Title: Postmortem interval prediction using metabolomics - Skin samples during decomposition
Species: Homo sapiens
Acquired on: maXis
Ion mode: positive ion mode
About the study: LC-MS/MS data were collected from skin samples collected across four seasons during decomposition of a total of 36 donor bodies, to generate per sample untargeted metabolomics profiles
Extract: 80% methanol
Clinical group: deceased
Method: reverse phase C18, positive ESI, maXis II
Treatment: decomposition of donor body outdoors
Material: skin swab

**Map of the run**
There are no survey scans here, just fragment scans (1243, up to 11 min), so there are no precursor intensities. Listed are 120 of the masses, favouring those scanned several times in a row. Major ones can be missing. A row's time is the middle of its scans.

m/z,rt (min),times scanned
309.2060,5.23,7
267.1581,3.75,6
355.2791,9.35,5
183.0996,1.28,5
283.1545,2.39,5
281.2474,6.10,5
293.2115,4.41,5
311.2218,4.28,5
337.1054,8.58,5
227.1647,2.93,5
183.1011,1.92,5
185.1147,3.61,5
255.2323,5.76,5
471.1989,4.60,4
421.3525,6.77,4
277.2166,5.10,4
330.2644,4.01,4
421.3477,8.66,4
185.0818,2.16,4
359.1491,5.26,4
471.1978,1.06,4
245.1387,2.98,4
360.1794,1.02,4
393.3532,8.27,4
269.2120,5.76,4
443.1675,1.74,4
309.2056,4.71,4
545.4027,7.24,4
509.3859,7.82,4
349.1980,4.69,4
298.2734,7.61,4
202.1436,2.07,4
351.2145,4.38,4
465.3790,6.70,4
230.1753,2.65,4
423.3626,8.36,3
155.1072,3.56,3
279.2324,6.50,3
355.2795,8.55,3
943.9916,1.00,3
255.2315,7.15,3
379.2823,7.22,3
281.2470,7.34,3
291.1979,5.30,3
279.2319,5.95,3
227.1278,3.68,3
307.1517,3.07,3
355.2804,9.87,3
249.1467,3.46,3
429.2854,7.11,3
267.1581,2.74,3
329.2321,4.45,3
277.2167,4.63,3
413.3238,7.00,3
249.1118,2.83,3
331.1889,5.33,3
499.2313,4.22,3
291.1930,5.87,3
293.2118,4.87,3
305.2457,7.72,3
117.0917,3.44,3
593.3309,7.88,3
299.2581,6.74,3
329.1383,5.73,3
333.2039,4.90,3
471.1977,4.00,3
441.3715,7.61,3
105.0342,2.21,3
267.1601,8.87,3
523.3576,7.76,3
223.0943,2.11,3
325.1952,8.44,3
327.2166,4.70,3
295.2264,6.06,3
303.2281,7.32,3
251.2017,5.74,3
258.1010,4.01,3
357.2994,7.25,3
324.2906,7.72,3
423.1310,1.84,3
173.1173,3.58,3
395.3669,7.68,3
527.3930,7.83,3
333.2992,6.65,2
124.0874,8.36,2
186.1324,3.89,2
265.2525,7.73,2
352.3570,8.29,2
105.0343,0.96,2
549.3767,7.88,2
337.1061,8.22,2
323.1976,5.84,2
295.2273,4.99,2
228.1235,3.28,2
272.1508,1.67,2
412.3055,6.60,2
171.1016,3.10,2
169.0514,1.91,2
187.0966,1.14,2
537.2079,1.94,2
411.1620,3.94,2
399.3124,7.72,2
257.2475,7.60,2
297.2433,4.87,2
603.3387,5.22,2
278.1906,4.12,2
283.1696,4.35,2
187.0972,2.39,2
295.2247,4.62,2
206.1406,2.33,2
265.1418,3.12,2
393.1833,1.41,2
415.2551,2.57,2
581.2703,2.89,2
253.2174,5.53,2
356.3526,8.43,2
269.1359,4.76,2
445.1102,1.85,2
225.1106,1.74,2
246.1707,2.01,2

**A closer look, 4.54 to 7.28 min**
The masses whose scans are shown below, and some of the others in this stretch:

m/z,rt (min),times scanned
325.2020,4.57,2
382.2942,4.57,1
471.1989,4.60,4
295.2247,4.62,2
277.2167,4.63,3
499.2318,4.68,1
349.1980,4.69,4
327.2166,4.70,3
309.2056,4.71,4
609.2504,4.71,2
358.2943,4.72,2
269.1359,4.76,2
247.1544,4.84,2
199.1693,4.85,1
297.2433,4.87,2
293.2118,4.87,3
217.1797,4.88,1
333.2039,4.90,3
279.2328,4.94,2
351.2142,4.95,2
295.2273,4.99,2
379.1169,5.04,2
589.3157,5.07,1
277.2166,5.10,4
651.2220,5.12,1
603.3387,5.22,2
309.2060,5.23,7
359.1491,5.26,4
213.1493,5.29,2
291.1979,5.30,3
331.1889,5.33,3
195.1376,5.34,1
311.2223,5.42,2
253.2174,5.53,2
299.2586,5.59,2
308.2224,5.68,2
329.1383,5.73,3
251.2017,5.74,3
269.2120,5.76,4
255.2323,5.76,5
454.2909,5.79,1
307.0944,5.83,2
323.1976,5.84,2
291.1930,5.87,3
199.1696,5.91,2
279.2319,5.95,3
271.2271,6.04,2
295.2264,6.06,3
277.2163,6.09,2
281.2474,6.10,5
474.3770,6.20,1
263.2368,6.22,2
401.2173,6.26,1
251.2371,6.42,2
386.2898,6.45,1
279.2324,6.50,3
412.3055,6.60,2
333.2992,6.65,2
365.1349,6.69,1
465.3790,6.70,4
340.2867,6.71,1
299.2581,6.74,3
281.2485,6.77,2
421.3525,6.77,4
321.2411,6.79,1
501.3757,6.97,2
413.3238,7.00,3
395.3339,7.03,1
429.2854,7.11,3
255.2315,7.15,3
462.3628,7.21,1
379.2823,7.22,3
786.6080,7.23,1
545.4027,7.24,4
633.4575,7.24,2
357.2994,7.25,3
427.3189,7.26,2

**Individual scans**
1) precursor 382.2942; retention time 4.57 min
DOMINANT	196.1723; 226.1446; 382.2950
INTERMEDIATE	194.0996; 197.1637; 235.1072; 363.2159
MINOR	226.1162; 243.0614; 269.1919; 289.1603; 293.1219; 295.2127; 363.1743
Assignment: Tentative composition C22H40NO4+. This scan alone may not settle the call.

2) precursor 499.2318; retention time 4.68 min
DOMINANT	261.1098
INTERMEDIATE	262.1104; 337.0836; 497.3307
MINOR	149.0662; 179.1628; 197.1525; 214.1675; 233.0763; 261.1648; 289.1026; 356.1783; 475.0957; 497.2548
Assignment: Tentative composition C26H36NaO8+. This ion alone may not settle the call. Estimated probability 0.56.
Annotated peaks:
- 289.1026: C14H18NaO5+
- 261.1648: C20H21+
- 233.0763: C11H14NaO4+

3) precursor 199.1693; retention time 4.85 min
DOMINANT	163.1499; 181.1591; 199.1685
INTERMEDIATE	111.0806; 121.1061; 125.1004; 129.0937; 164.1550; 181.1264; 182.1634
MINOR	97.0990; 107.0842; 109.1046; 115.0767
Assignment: Likely formula C12H22O2 ([M+H]+, ion C12H23O2+). Estimated probability 0.92. Likely class: Lactones.
Candidates for C12H22O2 [M+H]+, with the chance of each:
- 25% 5-Dodecanolide, CCCCCCCC1CCCC(=O)O1
- 12% gamma-Dodecalactone, CCCCCCCCC1CCC(=O)O1
- 4% 9-butyloxonan-2-one, CCCCC1CCCCCCC(=O)O1
- 59% something else
Annotated peaks:
- 199.1685: C12H23O2+ precursor
- 181.1591: C12H21O+ loss of H2O
- 163.1499: C12H19+ loss of 2 H2O
- 115.0767: C6H11O2+ loss of C6H12
- 111.0806: C7H11O+ loss of C5H12O
- 107.0842: C8H11+

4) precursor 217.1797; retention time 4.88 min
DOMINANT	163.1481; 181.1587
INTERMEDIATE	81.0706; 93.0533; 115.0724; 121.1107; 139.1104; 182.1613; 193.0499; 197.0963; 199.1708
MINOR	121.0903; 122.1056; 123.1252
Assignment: Likely formula C12H24O3 ([M+H]+, ion C12H25O3+). Estimated probability 0.81.
Candidates for C12H24O3 [M+H]+, with the chance of each:
- 12% 10-hydroxylauric acid, CCC(O)CCCCCCCCC(=O)O
- 5% hydroxydodecanoate, CC(O)CCCCCCCCCC(=O)O
- 83% something else
Annotated peaks:
- 199.1708: C12H23O2+ loss of H2O
- 181.1587: C12H21O+ loss of 2 H2O
- 163.1481: C12H19+ loss of 3 H2O
- 139.1104: C9H15O+
- 93.0533: C3H9O3+ loss of C9H16
- 81.0706: C6H9+

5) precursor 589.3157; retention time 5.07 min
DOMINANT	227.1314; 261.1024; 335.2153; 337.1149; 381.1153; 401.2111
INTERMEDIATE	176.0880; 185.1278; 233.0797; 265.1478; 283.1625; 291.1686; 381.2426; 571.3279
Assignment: Tentative composition C29H49O12+. This scan alone may not settle the call. Some main peaks are unassigned, so the spectrum may be mixed.

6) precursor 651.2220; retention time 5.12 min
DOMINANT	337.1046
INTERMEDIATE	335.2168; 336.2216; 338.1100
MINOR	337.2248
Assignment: Composition C36H36NaO10+; not identified further. Estimated probability 0.98.

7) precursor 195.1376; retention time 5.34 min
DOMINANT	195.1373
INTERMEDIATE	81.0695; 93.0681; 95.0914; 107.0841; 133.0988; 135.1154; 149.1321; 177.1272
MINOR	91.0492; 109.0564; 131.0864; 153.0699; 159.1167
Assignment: Composition C12H19O2+; not identified further. Estimated probability 1.00.
Annotated peaks:
- 195.1373: C12H19O2+ precursor
- 177.1272: C12H17O+ loss of H2O
- 159.1167: C12H15+ loss of 2 H2O
- 149.1321: C11H17+ loss of CH2O2
- 135.1154: C10H15+ loss of C2H4O2
- 131.0864: C10H11+
- 107.0841: C8H11+ loss of C4H8O2
- 81.0695: C6H9+ loss of C6H10O2

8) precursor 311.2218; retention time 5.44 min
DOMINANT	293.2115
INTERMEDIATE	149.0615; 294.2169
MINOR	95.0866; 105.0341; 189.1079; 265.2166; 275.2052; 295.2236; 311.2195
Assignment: Likely formula C18H30O4 ([M+H]+, ion C18H31O4+). Estimated probability 0.84.
Annotated peaks:
- 311.2195: C18H31O4+ precursor
- 293.2115: C18H29O3+ loss of H2O
- 265.2166: C17H29O2+ loss of CH2O2
- 149.0615: C9H9O2+
- 105.0341: C7H5O+
- 95.0866: C7H11+

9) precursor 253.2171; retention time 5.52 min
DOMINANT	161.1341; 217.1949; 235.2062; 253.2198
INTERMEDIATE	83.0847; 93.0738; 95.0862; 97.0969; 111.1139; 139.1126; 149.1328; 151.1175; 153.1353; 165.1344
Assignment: Losses from the precursor: H2O to 235.2062, 2 H2O to 217.1949. Candidate ion formulas, none certain: C16H29O2+, score 0.73. Under C16H29O2+: peaks explained: 235.2062 C16H27O+, 217.1949 C16H25+, 149.1328 C11H17+, 139.1126 C9H15O+, 95.0862 C7H11+, 83.0847 C6H11+. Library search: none.

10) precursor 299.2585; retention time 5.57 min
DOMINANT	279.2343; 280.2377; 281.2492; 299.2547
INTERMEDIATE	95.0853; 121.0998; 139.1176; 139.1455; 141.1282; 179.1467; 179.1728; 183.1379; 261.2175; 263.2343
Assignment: Tentative composition C18H35O3+.

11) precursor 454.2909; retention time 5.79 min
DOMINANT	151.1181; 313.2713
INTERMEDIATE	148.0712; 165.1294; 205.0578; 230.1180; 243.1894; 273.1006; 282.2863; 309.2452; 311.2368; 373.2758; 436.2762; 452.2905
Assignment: lysophosphatidylethanolamine; LPE 16:0; C21H44NO7P; [M+H]+.
Annotated peaks:
- 313.2713: C19H37O3+ loss of C2H8NO4P
- 311.2368: C15H36O4P+ loss of C6H9NO3
- 309.2452: C19H33O3+
- 230.1180: C14H16NO2+

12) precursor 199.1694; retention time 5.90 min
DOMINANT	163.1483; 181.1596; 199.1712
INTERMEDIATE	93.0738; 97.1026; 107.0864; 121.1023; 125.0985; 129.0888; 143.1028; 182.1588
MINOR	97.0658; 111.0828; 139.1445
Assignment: Likely formula C12H22O2 ([M+H]+, ion C12H23O2+). Estimated probability 0.95.
Annotated peaks:
- 199.1712: C12H23O2+ precursor
- 181.1596: C12H21O+ loss of H2O
- 163.1483: C12H19+ loss of 2 H2O
- 121.1023: C9H13+
- 107.0864: C8H11+
- 97.1026: C7H13+ loss of C5H10O2
- 97.0658: C6H9O+ loss of C6H14O

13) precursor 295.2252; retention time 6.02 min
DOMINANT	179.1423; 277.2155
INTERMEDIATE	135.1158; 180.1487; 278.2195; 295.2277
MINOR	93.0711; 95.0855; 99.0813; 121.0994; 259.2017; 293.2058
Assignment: [M+H]+ of FA 18:3;O, C18H30O3; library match, given at the level the spectrum supports. (fatty acid).
Annotated peaks:
- 295.2277: C18H31O3+ precursor
- 277.2155: C18H29O2+ loss of H2O
- 179.1423: C12H19O+ loss of C6H12O2
- 135.1158: C10H15+ loss of C8H16O3
- 121.0994: C9H13+ loss of C9H18O3
- 99.0813: C6H11O+ loss of C12H20O2
- 95.0855: C7H11+
- 93.0711: C7H9+

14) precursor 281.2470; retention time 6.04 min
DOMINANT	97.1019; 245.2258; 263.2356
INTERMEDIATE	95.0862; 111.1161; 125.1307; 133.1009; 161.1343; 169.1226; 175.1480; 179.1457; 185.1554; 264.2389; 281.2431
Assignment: Composition C18H33O2+; not identified further. Estimated probability 1.00. Likely class: Fatty Acyls.
Annotated peaks:
- 263.2356: C18H31O+ loss of H2O
- 245.2258: C18H29+ loss of 2 H2O
- 185.1554: C11H21O2+ loss of C7H12
- 169.1226: C10H17O2+ loss of C8H16
- 133.1009: C10H13+
- 111.1161: C8H15+ loss of C10H18O2
- 97.1019: C7H13+ loss of C11H20O2
- 95.0862: C7H11+ loss of C11H22O2

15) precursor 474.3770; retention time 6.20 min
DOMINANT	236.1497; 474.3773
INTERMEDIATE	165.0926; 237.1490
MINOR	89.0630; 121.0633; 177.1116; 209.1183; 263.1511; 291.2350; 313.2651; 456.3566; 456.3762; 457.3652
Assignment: lyso-DGTS or lyso-DGTA betaine lipid; LDGTS 16:0; C26H51NO6; [M+H]+.
Annotated peaks:
- 474.3773: C26H52NO6+ precursor
- 263.1511: C12H23O6+
- 237.1490: C14H21O3+
- 236.1497: C10H22NO5+
- 209.1183: C12H17O3+
- 165.0926: C10H13O2+
- 121.0633: C8H9O+

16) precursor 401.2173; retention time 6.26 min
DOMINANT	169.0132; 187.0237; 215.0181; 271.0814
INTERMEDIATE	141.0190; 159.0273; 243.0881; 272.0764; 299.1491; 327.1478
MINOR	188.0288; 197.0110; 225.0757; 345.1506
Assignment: Likely formula C20H32O8 ([M+H]+, ion C20H33O8+). Estimated probability 0.97. Likely class: Carboxylic acids and derivatives.
Annotated peaks:
- 299.1491: C15H23O6+ loss of C5H10O2
- 271.0814: C12H15O7+ loss of C8H18O
- 243.0881: C11H15O6+ loss of C9H18O2
- 225.0757: C11H13O5+ loss of C9H20O3
- 215.0181: C8H7O7+ loss of C12H26O
- 187.0237: C7H7O6+
- 169.0132: C7H5O5+
- 159.0273: C6H7O5+
- 141.0190: C6H5O4+

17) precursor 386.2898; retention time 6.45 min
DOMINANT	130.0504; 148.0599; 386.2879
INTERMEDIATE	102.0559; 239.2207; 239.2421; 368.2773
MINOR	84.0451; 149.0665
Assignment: [M+H]+ of C21H39NO5; probably N-Palmitoyl glutamic acid, CCCCCCCCCCCCCCCC(=O)NC(CCC(=O)O)C(=O)O or a near isomer. Estimated probability 0.88. Likely class: Carboxylic acids and derivatives.
Annotated peaks:
- 386.2879: C21H40NO5+ precursor
- 368.2773: C21H38NO4+ loss of H2O
- 148.0599: C5H10NO4+
- 130.0504: C5H8NO3+
- 102.0559: C4H8NO2+
- 84.0451: C4H6NO+

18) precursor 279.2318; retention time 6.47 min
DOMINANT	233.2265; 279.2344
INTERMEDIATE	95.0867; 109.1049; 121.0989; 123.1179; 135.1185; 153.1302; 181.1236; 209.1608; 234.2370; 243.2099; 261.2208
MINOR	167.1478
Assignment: Composition C18H31O2+; not identified further. Estimated probability 1.00.
Annotated peaks:
- 279.2344: C18H31O2+ precursor
- 261.2208: C18H29O+ loss of H2O
- 243.2099: C18H27+ loss of 2 H2O
- 233.2265: C17H29+ loss of CH2O2
- 181.1236: C11H17O2+ loss of C7H14
- 135.1185: C10H15+ loss of C8H16O2
- 123.1179: C9H15+ loss of C9H16O2
- 95.0867: C7H11+ loss of C11H20O2

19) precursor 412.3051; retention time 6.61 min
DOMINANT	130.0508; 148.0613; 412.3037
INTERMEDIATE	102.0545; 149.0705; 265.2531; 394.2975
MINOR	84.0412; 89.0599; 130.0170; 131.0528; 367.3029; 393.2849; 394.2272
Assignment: Likely formula C23H41NO5 ([M+H]+, ion C23H42NO5+). Estimated probability 0.99. Likely class: Carboxylic acids and derivatives.
Annotated peaks:
- 412.3037: C23H42NO5+ precursor
- 394.2975: C23H40NO4+ loss of H2O
- 265.2531: C18H33O+ loss of C5H9NO4
- 148.0613: C5H10NO4+
- 130.0508: C5H8NO3+
- 102.0545: C4H8NO2+

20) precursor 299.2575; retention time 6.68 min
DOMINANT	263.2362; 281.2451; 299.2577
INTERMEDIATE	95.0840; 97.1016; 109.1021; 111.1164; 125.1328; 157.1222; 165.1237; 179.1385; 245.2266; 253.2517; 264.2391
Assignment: Composition C18H35O3+; not identified further. Estimated probability 1.00.
Annotated peaks:
- 299.2577: C18H35O3+ precursor
- 281.2451: C18H33O2+ loss of H2O
- 263.2362: C18H31O+ loss of 2 H2O
- 253.2517: C17H33O+ loss of CH2O2
- 245.2266: C18H29+ loss of 3 H2O
- 157.1222: C9H17O2+ loss of C9H18O
- 125.1328: C9H17+ loss of C9H18O3
- 111.1164: C8H15+ loss of C10H20O3
- 109.1021: C8H13+ loss of C10H22O3
- 97.1016: C7H13+
- 95.0840: C7H11+

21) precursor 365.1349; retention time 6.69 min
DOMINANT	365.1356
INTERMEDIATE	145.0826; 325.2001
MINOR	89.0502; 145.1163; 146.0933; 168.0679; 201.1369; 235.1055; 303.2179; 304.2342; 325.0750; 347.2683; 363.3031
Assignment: Composition C20H22NaO5+; not identified further. This ion alone may not settle the call.

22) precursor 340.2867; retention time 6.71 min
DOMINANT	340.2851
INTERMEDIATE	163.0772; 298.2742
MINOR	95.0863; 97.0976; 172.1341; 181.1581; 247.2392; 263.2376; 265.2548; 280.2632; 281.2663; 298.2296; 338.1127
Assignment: Tentative composition C20H38NO3+. This scan alone may not settle the call. Estimated probability 0.87.
Annotated peaks:
- 340.2851: C20H38NO3+ precursor
- 298.2742: C18H36NO2+ loss of C2H2O
- 280.2632: C18H34NO+ loss of C2H4O2
- 265.2548: C18H33O+ loss of C2H5NO2
- 263.2376: C18H31O+ loss of C2H7NO2
- 181.1581: C12H21O+ loss of C8H17NO2
- 172.1341: C9H18NO2+ loss of C11H20O
- 163.0772: C10H11O2+
- 95.0863: C7H11+

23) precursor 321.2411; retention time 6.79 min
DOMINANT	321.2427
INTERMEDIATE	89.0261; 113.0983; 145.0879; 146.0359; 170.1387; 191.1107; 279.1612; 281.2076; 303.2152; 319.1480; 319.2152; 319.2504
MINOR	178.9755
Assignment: Composition C18H34NaO3+; not identified further. This ion alone may not settle the call.

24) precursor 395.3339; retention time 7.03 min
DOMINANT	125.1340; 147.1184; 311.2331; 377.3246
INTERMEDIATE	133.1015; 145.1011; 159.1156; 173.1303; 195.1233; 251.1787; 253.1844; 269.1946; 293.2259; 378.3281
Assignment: Composition C28H43O+; not identified further. This scan alone may not settle the call. Estimated probability 0.90.
Candidates, with the chance of each:
- 16% 1alpha-hydroxyvitamin D2, C=C1C(=CC=C2CCCC3(C)C2CCC3C(C)C=CC(C)C(C)C)CC(O)CC1O as [M+H-H2O]+
- 7% ergosta-5,7,22,24(28)-tetraen-3beta-ol, C=C(C=CC(C)C1CCC2C3=CC=C4CC(O)CCC4(C)C3CCC21C)C(C)C as [M+H]+
- 5% CC(C)=C(C)CCC(C)C1CCC2C3C=CC4=CC(=O)CCC4(C)C3CCC12C as [M+H]+
- 3% C=C1CCC(O)CC1=CC=C1CCCC2(C)C1CCC2C(C)C=CC(=C)C(C)C as [M+H]+
- 69% something else
Annotated peaks:
- 377.3246: C28H41+ loss of H2O
- 293.2259: C22H29+ loss of C6H14O
- 251.1787: C19H23+ loss of C9H20O
- 159.1156: C12H15+
- 147.1184: C11H15+
- 145.1011: C11H13+
- 133.1015: C10H13+
- 125.1340: C9H17+

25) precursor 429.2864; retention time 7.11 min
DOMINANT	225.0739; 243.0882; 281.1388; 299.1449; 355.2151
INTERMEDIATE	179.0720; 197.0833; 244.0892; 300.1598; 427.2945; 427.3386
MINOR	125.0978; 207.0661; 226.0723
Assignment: Likely formula C23H40O7 ([M+H]+, ion C23H41O7+). Estimated probability 0.92.
Annotated peaks:
- 355.2151: C19H31O6+ loss of C4H10O
- 243.0882: C11H15O6+ loss of C12H26O
- 225.0739: C11H13O5+
- 207.0661: C11H11O4+
- 179.0720: C10H11O3+
- 125.0978: C8H13O+

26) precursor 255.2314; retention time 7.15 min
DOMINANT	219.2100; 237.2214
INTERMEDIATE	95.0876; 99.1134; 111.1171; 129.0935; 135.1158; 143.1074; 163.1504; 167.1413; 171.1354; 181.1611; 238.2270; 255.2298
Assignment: Composition C16H31O2+; not identified further. Estimated probability 1.00.
Candidates for C16H30O2 [M+H]+, with the chance of each:
- 9% 5-hexadecanolide, CCCCCCCCCCCC1CCCC(=O)O1
- 4% 5-Dodecyldihydro-2(3H)-furanone, CCCCCCCCCCCCC1CCC(=O)O1
- 87% something else
Annotated peaks:
- 255.2298: C16H31O2+ precursor
- 237.2214: C16H29O+ loss of H2O
- 219.2100: C16H27+ loss of 2 H2O
- 167.1413: C11H19O+ loss of C5H12O
- 143.1074: C8H15O2+ loss of C8H16
- 135.1158: C10H15+
- 111.1171: C8H15+ loss of C8H16O2

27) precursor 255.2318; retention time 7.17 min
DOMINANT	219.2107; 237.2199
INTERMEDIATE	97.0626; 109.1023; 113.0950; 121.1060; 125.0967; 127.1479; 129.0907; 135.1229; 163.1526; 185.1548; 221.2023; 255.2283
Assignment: Composition C16H31O2+; not identified further. Estimated probability 0.99. Likely class: Lactones.
Annotated peaks:
- 237.2199: C16H29O+ loss of H2O
- 219.2107: C16H27+ loss of 2 H2O
- 185.1548: C11H21O2+ loss of C5H10
- 129.0907: C7H13O2+ loss of C9H18
- 127.1479: C9H19+ loss of C7H12O2
- 125.0967: C8H13O+ loss of C8H18O
- 113.0950: C7H13O+ loss of C9H18O
- 109.1023: C8H13+ loss of C8H18O2

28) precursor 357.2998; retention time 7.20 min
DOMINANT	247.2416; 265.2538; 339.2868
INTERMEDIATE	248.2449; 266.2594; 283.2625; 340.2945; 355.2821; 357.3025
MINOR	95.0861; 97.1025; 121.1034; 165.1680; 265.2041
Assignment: Likely formula C21H40O4 ([M+H]+, ion C21H41O4+). Estimated probability 0.95. Likely class: Glycerolipids.
Annotated peaks:
- 357.3025: C21H41O4+ precursor
- 339.2868: C21H39O3+ loss of H2O
- 283.2625: C18H35O2+ loss of C3H6O2
- 265.2538: C18H33O+ loss of C3H8O3
- 247.2416: C18H31+
- 97.1025: C7H13+
- 95.0861: C7H11+

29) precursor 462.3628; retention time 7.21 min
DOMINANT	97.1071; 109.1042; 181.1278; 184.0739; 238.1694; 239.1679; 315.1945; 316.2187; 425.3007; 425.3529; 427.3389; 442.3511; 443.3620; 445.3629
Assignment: Formula: undetermined. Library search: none.

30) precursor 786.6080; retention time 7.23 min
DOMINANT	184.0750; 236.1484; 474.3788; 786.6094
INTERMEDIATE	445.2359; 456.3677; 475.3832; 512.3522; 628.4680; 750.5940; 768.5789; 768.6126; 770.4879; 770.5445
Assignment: Tentatively the lipid SM 38:4;O3 (C43H81N2O7P, [M+NH4]+). Estimated probability 0.58.
Annotated peaks:
- 786.6094: C43H85N3O7P+ precursor
- 750.5940: C43H81N3O5P+ loss of 2 H2O
- 628.4680: C35H67NO6P+ loss of C8H18N2O
- 512.3522: C28H51NO5P+
- 475.3832: C30H51O4+
- 445.2359: C22H38O7P+

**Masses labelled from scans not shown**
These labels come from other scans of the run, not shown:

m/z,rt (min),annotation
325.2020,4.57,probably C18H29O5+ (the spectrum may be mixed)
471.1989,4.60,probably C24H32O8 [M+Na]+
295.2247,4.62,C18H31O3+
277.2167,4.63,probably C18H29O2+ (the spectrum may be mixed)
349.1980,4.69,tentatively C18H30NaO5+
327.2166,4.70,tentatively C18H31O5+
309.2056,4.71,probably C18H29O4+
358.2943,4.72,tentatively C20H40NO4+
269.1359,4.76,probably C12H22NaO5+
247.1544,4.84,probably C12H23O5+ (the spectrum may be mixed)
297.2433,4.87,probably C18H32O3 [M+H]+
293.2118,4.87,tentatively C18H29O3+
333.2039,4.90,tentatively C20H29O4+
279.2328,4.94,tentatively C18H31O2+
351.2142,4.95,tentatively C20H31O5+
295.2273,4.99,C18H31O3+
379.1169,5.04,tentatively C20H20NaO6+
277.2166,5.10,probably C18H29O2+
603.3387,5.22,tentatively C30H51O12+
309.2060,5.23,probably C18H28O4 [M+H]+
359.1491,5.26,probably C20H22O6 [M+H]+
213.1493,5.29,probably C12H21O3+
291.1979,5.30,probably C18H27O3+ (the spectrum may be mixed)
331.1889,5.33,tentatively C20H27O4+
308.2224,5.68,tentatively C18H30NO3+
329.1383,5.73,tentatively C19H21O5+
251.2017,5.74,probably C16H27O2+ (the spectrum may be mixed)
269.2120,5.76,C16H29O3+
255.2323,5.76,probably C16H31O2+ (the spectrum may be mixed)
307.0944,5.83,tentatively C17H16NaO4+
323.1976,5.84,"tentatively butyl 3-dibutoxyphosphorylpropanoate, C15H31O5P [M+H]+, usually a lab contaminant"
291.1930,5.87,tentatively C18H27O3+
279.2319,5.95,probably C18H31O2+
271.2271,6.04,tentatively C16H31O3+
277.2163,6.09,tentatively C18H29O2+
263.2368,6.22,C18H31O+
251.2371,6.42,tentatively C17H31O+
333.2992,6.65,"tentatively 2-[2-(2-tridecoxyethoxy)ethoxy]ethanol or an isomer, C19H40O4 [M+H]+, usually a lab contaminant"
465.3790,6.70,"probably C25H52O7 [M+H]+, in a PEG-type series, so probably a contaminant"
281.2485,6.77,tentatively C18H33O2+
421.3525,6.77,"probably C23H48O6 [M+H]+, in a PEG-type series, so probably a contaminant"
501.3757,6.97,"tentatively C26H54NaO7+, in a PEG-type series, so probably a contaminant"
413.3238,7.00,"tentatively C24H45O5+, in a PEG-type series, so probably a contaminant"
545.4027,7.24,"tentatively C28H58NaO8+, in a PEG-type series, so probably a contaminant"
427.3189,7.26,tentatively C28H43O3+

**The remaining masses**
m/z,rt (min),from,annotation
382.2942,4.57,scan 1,tentatively C22H40NO4+
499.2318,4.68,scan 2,tentatively C26H36NaO8+
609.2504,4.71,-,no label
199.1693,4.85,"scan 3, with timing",probably [M+H-H2O]+ of the molecule that gives 217.1797 (C12H24O3)
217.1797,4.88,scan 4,probably C12H24O3 [M+H]+
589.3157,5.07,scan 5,tentatively C29H49O12+ (the spectrum may be mixed)
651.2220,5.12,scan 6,C36H36NaO10+
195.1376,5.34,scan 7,C12H19O2+
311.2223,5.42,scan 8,probably C18H30O4 [M+H]+
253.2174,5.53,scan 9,no label
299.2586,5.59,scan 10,tentatively C18H35O3+
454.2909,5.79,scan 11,"LPE 16:0, C21H44NO7P [M+H]+"
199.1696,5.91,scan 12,probably C12H22O2 [M+H]+
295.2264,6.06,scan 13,"putatively FA 18:3;O, C18H30O3 [M+H]+"
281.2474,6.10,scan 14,C18H33O2+
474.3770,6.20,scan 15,"LDGTS 16:0, C26H51NO6 [M+H]+"
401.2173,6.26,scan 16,probably C20H32O8 [M+H]+
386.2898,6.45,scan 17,"likely N-Palmitoyl glutamic acid or an isomer, C21H39NO5 [M+H]+"
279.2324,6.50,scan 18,C18H31O2+
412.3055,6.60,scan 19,probably C23H41NO5 [M+H]+
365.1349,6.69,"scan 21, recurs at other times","probably C20H22NaO5+ (perhaps background, or a peak's tail)"
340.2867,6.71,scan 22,tentatively C20H38NO3+
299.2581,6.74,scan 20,C18H35O3+
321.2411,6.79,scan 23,probably C18H34NaO3+
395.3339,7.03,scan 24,probably C28H43O+
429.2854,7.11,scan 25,probably C23H40O7 [M+H]+
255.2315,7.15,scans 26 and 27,C16H31O2+
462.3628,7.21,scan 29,no label
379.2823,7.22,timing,probably [M+Na]+ of the molecule that gives 357.2994 (C21H40O4)
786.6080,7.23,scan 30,"tentatively SM 38:4;O3, C43H81N2O7P [M+NH4]+"
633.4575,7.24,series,"probably a PEG-type polymer or detergent, in a series 44.026 Da apart in neutral mass"
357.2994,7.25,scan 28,probably C21H40O4 [M+H]+

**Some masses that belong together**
- At 4.88 min, 2 masses probably come from one molecule, C12H24O3: 217.1797 [M+H]+ and 199.1693 [M+H-H2O]+.
- At 7.25 min, 2 masses probably come from one molecule, C21H40O4: 357.2994 [M+H]+ and 379.2823 [M+Na]+.